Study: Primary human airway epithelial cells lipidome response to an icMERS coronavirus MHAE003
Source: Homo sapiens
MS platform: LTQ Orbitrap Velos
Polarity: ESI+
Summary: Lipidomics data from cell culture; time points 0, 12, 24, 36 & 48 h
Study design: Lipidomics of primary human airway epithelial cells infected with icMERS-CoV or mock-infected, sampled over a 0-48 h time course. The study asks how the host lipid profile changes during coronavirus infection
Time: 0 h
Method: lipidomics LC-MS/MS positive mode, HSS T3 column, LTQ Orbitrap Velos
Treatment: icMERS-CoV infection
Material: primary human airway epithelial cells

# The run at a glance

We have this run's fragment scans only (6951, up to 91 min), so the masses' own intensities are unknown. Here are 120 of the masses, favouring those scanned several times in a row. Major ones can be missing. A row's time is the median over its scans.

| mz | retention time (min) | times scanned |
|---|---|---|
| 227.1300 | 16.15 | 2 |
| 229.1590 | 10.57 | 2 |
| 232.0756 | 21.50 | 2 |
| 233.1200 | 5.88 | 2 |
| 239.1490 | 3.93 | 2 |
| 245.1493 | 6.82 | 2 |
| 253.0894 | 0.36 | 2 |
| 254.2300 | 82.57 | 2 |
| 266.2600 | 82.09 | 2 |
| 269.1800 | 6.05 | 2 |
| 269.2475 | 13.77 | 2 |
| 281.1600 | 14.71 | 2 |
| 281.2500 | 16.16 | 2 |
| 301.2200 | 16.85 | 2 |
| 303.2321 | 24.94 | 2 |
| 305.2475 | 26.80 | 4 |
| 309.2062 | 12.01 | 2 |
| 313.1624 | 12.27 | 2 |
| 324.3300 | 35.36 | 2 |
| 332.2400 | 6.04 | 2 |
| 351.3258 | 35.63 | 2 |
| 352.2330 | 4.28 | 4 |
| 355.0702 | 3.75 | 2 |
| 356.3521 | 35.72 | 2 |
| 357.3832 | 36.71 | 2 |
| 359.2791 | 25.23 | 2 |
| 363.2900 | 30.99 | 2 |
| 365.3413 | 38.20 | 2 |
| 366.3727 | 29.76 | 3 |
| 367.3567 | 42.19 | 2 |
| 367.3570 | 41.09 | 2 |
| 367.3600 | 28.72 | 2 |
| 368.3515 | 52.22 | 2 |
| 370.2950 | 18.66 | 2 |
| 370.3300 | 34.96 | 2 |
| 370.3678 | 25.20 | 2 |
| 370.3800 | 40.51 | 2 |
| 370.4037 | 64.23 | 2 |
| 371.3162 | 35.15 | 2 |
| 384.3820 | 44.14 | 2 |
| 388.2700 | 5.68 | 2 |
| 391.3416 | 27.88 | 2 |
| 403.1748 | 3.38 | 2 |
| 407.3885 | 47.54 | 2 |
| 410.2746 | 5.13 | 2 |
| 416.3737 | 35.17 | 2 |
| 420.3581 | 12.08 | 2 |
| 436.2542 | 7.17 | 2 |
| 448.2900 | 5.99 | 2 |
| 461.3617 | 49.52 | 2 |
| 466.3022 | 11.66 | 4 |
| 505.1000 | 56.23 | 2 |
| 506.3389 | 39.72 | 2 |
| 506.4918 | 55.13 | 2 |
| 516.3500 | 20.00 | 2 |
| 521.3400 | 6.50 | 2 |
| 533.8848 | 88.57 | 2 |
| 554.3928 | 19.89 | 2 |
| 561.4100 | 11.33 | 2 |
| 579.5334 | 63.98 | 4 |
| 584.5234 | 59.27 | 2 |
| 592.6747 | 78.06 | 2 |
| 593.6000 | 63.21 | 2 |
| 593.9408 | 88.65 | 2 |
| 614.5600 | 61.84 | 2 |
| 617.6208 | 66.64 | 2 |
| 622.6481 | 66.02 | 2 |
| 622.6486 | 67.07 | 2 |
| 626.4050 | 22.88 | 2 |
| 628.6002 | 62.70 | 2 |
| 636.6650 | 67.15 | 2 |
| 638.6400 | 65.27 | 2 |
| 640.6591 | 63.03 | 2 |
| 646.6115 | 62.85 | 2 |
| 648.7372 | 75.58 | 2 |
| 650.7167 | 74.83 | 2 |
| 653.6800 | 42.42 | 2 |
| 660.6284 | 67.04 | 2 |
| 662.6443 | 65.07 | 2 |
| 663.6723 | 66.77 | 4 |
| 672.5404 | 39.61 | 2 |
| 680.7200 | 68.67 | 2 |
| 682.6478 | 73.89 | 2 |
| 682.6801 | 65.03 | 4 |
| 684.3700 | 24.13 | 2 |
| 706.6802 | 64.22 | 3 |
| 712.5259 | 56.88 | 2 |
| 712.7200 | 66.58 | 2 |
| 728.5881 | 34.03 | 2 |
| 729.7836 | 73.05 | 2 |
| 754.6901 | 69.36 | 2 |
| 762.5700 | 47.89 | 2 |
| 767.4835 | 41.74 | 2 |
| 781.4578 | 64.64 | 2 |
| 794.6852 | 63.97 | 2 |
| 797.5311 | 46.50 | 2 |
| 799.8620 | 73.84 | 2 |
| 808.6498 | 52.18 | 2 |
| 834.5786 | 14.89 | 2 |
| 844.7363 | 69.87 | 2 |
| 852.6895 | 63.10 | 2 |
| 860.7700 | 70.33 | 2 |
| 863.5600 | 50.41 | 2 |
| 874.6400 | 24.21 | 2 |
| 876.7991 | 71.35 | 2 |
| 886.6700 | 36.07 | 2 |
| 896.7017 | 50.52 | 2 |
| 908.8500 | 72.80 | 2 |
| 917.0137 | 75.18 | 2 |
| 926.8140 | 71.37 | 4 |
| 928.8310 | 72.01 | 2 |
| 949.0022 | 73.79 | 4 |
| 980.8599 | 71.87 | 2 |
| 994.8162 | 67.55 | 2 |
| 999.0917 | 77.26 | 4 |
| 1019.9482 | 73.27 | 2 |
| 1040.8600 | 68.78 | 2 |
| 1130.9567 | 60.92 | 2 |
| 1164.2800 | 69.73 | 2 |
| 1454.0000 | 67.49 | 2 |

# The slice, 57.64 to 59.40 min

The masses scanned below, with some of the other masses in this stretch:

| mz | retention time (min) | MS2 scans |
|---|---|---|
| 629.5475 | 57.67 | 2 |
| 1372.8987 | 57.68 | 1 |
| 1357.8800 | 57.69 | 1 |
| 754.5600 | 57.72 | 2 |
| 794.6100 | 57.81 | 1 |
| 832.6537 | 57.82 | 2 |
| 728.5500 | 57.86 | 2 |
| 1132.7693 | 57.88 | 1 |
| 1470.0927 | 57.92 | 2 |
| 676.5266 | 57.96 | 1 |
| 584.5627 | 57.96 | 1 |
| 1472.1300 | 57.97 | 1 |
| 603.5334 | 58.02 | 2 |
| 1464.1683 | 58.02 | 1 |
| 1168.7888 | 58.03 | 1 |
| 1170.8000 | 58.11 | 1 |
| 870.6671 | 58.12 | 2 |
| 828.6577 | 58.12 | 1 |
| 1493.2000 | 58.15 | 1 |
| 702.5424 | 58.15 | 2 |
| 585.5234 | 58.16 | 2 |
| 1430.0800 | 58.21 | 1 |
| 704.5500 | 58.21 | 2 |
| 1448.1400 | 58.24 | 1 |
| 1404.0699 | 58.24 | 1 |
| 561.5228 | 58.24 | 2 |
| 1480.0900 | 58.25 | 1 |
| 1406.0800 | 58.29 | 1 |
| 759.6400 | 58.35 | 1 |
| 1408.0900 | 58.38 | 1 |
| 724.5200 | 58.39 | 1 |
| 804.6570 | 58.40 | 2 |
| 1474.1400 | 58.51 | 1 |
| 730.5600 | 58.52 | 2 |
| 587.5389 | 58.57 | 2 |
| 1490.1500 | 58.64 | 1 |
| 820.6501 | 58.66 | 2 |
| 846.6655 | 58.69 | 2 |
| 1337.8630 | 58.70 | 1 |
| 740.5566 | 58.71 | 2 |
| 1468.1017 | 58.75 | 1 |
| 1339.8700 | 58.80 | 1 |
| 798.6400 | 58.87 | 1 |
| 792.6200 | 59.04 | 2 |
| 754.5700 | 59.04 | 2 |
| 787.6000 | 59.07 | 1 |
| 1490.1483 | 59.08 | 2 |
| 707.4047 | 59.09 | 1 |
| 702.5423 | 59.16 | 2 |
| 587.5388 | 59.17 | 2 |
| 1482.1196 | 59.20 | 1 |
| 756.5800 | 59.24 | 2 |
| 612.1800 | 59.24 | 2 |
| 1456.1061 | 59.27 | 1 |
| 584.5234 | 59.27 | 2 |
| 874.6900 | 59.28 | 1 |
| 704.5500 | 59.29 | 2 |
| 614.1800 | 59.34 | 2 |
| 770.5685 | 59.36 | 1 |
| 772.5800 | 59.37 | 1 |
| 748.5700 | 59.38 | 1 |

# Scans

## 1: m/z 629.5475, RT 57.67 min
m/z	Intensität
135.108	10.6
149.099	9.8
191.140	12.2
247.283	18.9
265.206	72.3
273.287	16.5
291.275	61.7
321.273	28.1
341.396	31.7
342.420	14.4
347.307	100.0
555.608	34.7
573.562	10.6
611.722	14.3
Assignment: Ion formula C41H73O4+; adduct and structure open. A better scan would help confirm this. Some main peaks are unassigned, so the spectrum may be mixed.

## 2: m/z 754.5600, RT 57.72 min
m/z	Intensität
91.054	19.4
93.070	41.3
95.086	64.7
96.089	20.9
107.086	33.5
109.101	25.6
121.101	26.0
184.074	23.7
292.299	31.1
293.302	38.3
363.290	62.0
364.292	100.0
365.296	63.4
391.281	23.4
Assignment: Small ions: 121.101 C9H13+, 109.101 C8H13+, 107.086 C8H11+, 95.086 C7H11+, 93.070 C7H9+, 91.054 C7H7+.

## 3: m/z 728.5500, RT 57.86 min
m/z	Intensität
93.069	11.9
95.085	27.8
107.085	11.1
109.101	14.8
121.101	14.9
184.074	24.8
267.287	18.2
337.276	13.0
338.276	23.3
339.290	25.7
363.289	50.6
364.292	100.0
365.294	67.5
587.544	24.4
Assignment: Small ions: 121.101 C9H13+, 109.101 C8H13+, 107.085 C8H11+, 95.085 C7H11+, 93.069 C7H9+.

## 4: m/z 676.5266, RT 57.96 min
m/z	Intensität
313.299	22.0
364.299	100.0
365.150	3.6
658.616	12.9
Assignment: Tentative composition C37H75NO7P+. A better scan would help confirm this. Confidence 0.70.

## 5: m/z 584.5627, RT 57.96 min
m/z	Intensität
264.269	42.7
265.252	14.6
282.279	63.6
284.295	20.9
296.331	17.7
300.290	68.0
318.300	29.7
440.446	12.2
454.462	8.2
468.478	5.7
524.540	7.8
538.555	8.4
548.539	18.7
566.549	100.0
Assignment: Tentative: Cer 36:0;O3 (C36H73NO4, [M+H]+). Only the total of carbons and double bonds is known. Compound class: ceramide.
Assigned peaks:
566.549 C36H72NO3+ (H2O lost)
548.539 C36H70NO2+ (2 H2O lost)
318.300 C18H40NO3+
300.290 C18H38NO2+
284.295 C18H38NO+
282.279 C18H36NO+
265.252 C18H33O+
264.269 C18H34N+

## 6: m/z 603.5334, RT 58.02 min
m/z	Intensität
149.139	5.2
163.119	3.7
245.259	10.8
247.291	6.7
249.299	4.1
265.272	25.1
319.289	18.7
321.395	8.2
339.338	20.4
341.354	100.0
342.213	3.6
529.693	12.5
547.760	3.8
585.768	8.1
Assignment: Ion formula C39H71O4+; adduct and structure open. A better scan would help confirm this. Some main peaks are unassigned, so the spectrum may be mixed.

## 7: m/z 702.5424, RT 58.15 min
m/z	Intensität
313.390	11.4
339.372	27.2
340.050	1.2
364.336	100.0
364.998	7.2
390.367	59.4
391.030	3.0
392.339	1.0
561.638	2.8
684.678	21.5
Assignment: Ion formula C39H77NO7P+; adduct and structure open. A better scan would help confirm this.

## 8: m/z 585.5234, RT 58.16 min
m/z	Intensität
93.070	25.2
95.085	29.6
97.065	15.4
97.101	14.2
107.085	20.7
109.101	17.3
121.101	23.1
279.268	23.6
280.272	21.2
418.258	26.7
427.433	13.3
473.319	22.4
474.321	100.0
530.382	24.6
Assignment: Tentative composition C39H69O3+. Another ion of the same compound would help confirm this.

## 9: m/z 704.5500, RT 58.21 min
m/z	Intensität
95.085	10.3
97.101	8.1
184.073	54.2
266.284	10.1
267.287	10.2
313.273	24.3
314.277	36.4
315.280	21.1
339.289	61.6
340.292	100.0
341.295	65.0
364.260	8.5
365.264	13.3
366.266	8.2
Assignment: Small ions: 97.101 C7H13+, 95.085 C7H11+.

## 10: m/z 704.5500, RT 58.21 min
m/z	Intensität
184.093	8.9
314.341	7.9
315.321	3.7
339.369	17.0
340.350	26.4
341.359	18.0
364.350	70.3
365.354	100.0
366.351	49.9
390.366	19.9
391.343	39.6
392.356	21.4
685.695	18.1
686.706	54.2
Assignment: Tentative composition C39H77NO7P+. The selected precursor is its M+2 isotope peak.

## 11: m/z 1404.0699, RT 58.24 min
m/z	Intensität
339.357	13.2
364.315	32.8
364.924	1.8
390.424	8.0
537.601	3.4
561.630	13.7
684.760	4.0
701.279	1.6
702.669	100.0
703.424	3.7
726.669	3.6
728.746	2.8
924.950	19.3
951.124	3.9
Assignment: Tentative composition C78H153N2O14P2+. Another ion of the same compound would help confirm this. Some main peaks are unassigned, so the spectrum may be mixed.

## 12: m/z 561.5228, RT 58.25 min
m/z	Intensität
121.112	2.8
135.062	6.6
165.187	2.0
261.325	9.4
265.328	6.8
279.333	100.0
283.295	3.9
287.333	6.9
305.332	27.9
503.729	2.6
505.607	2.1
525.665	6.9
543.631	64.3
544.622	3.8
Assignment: Tentative composition C37H69O3+. A better scan would help confirm this. Some main peaks are unassigned, so the spectrum may be mixed.

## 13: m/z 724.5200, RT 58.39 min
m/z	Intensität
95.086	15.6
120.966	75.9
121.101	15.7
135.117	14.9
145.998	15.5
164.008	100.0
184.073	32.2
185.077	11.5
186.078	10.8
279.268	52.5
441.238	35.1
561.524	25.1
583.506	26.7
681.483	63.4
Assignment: Tentative composition C39H76NNaO7P+. Confidence 0.84. Likely class: Glycerophospholipids. A better scan would help confirm this.
Assigned peaks:
681.483 C37H71NaO7P+ (C2H5N lost)
583.506 C37H68NaO3+
441.238 C21H39NaO6P+
279.268 C19H35O+
164.008 C2H8NNaO4P+
145.998 C2H6NNaO3P+
135.117 C10H15+
121.101 C9H13+
95.086 C7H11+

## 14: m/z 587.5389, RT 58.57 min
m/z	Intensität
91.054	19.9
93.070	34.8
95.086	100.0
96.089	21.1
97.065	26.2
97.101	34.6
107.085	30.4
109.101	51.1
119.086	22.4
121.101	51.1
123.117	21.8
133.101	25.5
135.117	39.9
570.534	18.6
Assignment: Tentative composition C39H71O3+. Confidence 0.71.
Assigned peaks:
570.534 C39H70O2+•
135.117 C10H15+
133.101 C10H13+
123.117 C9H15+
121.101 C9H13+
119.086 C9H11+
109.101 C8H13+
107.085 C8H11+
97.101 C7H13+
97.065 C6H9O+
95.086 C7H11+
93.070 C7H9+
91.054 C7H7+

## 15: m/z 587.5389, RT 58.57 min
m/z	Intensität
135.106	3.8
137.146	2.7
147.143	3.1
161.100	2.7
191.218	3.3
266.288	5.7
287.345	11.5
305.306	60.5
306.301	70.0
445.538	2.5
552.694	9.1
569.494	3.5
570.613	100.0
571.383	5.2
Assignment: Tentative composition C39H71O3+. A better scan would help confirm this. Some main peaks are unassigned, so the spectrum may be mixed.

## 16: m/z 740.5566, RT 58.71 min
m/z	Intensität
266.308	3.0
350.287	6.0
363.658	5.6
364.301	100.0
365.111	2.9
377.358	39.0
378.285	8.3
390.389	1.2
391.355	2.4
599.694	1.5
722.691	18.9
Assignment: Tentatively the lipid PC 34:2 (C42H80NO8P, [M+H-H2O]+). A better scan would help confirm this. Confidence 0.68.
Assigned peaks:
364.301 C26H38N+

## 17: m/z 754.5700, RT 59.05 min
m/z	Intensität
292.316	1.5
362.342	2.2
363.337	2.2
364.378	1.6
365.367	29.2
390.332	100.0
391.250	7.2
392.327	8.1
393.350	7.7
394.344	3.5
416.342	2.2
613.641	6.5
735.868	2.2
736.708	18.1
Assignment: Formula candidates: C41H82NNaO7P+, score 0.43; C43H81NO7P+, score 0.12.

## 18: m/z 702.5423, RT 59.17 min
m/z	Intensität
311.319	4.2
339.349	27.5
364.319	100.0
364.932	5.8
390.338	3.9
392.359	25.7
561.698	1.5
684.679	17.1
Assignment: Probably PE 34:0, C39H78NO8P, as [M+H-H2O]+. A better scan would help confirm this. Confidence 0.76.
Assigned peaks:
364.319 C23H42NO2+

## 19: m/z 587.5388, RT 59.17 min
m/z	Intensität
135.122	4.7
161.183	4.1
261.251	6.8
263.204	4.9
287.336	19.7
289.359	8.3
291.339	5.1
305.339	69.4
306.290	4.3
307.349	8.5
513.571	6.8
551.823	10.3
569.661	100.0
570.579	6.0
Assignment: Tentative composition C39H71O3+. A better scan would help confirm this. Some main peaks are unassigned, so the spectrum may be mixed.

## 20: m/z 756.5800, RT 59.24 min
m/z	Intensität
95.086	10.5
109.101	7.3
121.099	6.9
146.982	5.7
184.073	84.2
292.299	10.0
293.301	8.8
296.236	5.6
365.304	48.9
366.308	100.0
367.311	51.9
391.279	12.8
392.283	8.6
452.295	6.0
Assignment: Small ions: 109.101 C8H13+, 95.086 C7H11+.

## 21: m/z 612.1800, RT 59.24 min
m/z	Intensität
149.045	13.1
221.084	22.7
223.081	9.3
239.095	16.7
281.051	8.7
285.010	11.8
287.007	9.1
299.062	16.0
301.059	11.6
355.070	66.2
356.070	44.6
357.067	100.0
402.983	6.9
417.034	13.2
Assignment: Likely siloxane background ion. A better scan would help confirm this. Confidence 0.93.

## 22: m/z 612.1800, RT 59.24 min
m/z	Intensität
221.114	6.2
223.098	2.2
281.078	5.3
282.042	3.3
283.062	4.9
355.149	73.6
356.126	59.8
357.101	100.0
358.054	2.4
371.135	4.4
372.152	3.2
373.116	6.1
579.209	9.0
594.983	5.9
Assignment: Likely siloxane background ion. A better scan would help confirm this. Confidence 0.93.

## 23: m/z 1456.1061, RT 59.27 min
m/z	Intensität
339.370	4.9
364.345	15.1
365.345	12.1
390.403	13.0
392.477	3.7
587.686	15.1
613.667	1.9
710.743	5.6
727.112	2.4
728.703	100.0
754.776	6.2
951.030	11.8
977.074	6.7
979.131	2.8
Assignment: Tentative composition C82H157N2O14P2+. Another ion of the same compound would help confirm this. Some main peaks are unassigned, so the spectrum may be mixed.

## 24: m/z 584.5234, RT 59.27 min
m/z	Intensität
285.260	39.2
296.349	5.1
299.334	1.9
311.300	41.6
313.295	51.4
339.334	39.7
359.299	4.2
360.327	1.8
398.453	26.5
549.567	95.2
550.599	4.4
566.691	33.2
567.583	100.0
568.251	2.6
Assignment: Tentative composition C35H70NO5+. Some main peaks are unassigned, so the spectrum may be mixed.

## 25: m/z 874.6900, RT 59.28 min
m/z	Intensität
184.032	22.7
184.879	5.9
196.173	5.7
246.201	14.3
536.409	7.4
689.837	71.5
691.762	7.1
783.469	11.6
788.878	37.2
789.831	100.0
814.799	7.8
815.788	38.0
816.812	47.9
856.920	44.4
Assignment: Tentative composition C56H92NO6+. Some main peaks are unassigned, so the spectrum may be mixed.

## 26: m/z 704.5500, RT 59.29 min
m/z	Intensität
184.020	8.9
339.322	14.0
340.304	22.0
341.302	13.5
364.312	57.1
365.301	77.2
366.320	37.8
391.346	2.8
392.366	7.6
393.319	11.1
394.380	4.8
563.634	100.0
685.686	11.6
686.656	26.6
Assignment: Tentative composition C39H77NO7P+. The selected precursor is its M+2 isotope peak.

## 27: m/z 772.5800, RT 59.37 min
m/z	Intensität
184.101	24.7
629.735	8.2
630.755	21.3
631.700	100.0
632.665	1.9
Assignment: Tentative composition C43H81NO8P+. The selected precursor is its M+2 isotope peak.

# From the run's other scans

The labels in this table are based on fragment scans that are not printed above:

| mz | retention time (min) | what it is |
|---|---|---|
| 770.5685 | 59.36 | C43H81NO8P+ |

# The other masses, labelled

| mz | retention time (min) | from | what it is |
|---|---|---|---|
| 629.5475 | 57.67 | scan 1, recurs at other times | probably C41H73O4+ (the spectrum may be mixed) (perhaps background, or a peak's tail) |
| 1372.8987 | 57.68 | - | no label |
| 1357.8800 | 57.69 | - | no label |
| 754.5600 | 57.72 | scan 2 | no label |
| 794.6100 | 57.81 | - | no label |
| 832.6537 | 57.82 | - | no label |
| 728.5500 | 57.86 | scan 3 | no label |
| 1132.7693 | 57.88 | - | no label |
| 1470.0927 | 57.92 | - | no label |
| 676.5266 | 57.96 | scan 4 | tentatively C37H75NO7P+ |
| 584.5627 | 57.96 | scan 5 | tentatively Cer 36:0;O3 or an isomer, C36H73NO4 [M+H]+ |
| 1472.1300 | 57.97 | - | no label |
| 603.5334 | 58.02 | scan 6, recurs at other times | probably C39H71O4+ (the spectrum may be mixed) (perhaps background, or a peak's tail) |
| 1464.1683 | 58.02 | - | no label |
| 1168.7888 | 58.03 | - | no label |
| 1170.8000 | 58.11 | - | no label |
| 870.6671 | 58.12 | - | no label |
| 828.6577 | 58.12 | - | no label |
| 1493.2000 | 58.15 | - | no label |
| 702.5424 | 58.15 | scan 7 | probably C39H77NO7P+ |
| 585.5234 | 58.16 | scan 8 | tentatively C39H69O3+ |
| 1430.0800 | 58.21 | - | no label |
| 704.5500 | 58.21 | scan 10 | perhaps an isotope peak of C39H77NO7P+ |
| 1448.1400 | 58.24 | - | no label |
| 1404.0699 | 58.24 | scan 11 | tentatively C78H153N2O14P2+ (the spectrum may be mixed) |
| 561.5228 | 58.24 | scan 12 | tentatively C37H69O3+ (the spectrum may be mixed) |
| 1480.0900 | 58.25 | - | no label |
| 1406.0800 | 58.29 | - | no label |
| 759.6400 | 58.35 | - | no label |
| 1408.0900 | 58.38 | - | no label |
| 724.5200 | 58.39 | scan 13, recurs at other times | tentatively C39H76NNaO7P+ (perhaps background, or a peak's tail) |
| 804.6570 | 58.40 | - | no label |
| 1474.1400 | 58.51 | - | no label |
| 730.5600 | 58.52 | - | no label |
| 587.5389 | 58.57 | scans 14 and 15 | tentatively C39H71O3+ |
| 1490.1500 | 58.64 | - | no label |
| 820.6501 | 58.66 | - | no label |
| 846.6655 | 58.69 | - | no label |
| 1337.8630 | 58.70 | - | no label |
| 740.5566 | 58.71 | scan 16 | tentatively PC 34:2, C42H80NO8P [M+H-H2O]+ |
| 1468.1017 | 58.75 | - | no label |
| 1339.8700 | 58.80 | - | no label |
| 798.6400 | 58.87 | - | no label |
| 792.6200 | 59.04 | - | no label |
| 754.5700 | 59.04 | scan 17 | no label |
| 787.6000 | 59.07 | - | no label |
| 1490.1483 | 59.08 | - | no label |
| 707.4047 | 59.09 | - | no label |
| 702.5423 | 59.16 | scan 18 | likely PE 34:0, C39H78NO8P [M+H-H2O]+ |
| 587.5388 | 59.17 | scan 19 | tentatively C39H71O3+ (the spectrum may be mixed) |
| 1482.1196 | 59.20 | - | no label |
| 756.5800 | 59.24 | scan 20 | no label |
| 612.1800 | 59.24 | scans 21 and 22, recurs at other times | probably a siloxane background ion (perhaps background, or a peak's tail) |
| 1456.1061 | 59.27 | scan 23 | tentatively C82H157N2O14P2+ (the spectrum may be mixed) |
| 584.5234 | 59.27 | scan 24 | tentatively C35H70NO5+ (the spectrum may be mixed) |
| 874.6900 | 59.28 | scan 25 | tentatively C56H92NO6+ (the spectrum may be mixed) |
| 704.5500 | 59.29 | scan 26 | perhaps an isotope peak of C39H77NO7P+ |
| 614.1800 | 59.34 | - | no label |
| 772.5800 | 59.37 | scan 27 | perhaps an isotope peak of C43H81NO8P+ |
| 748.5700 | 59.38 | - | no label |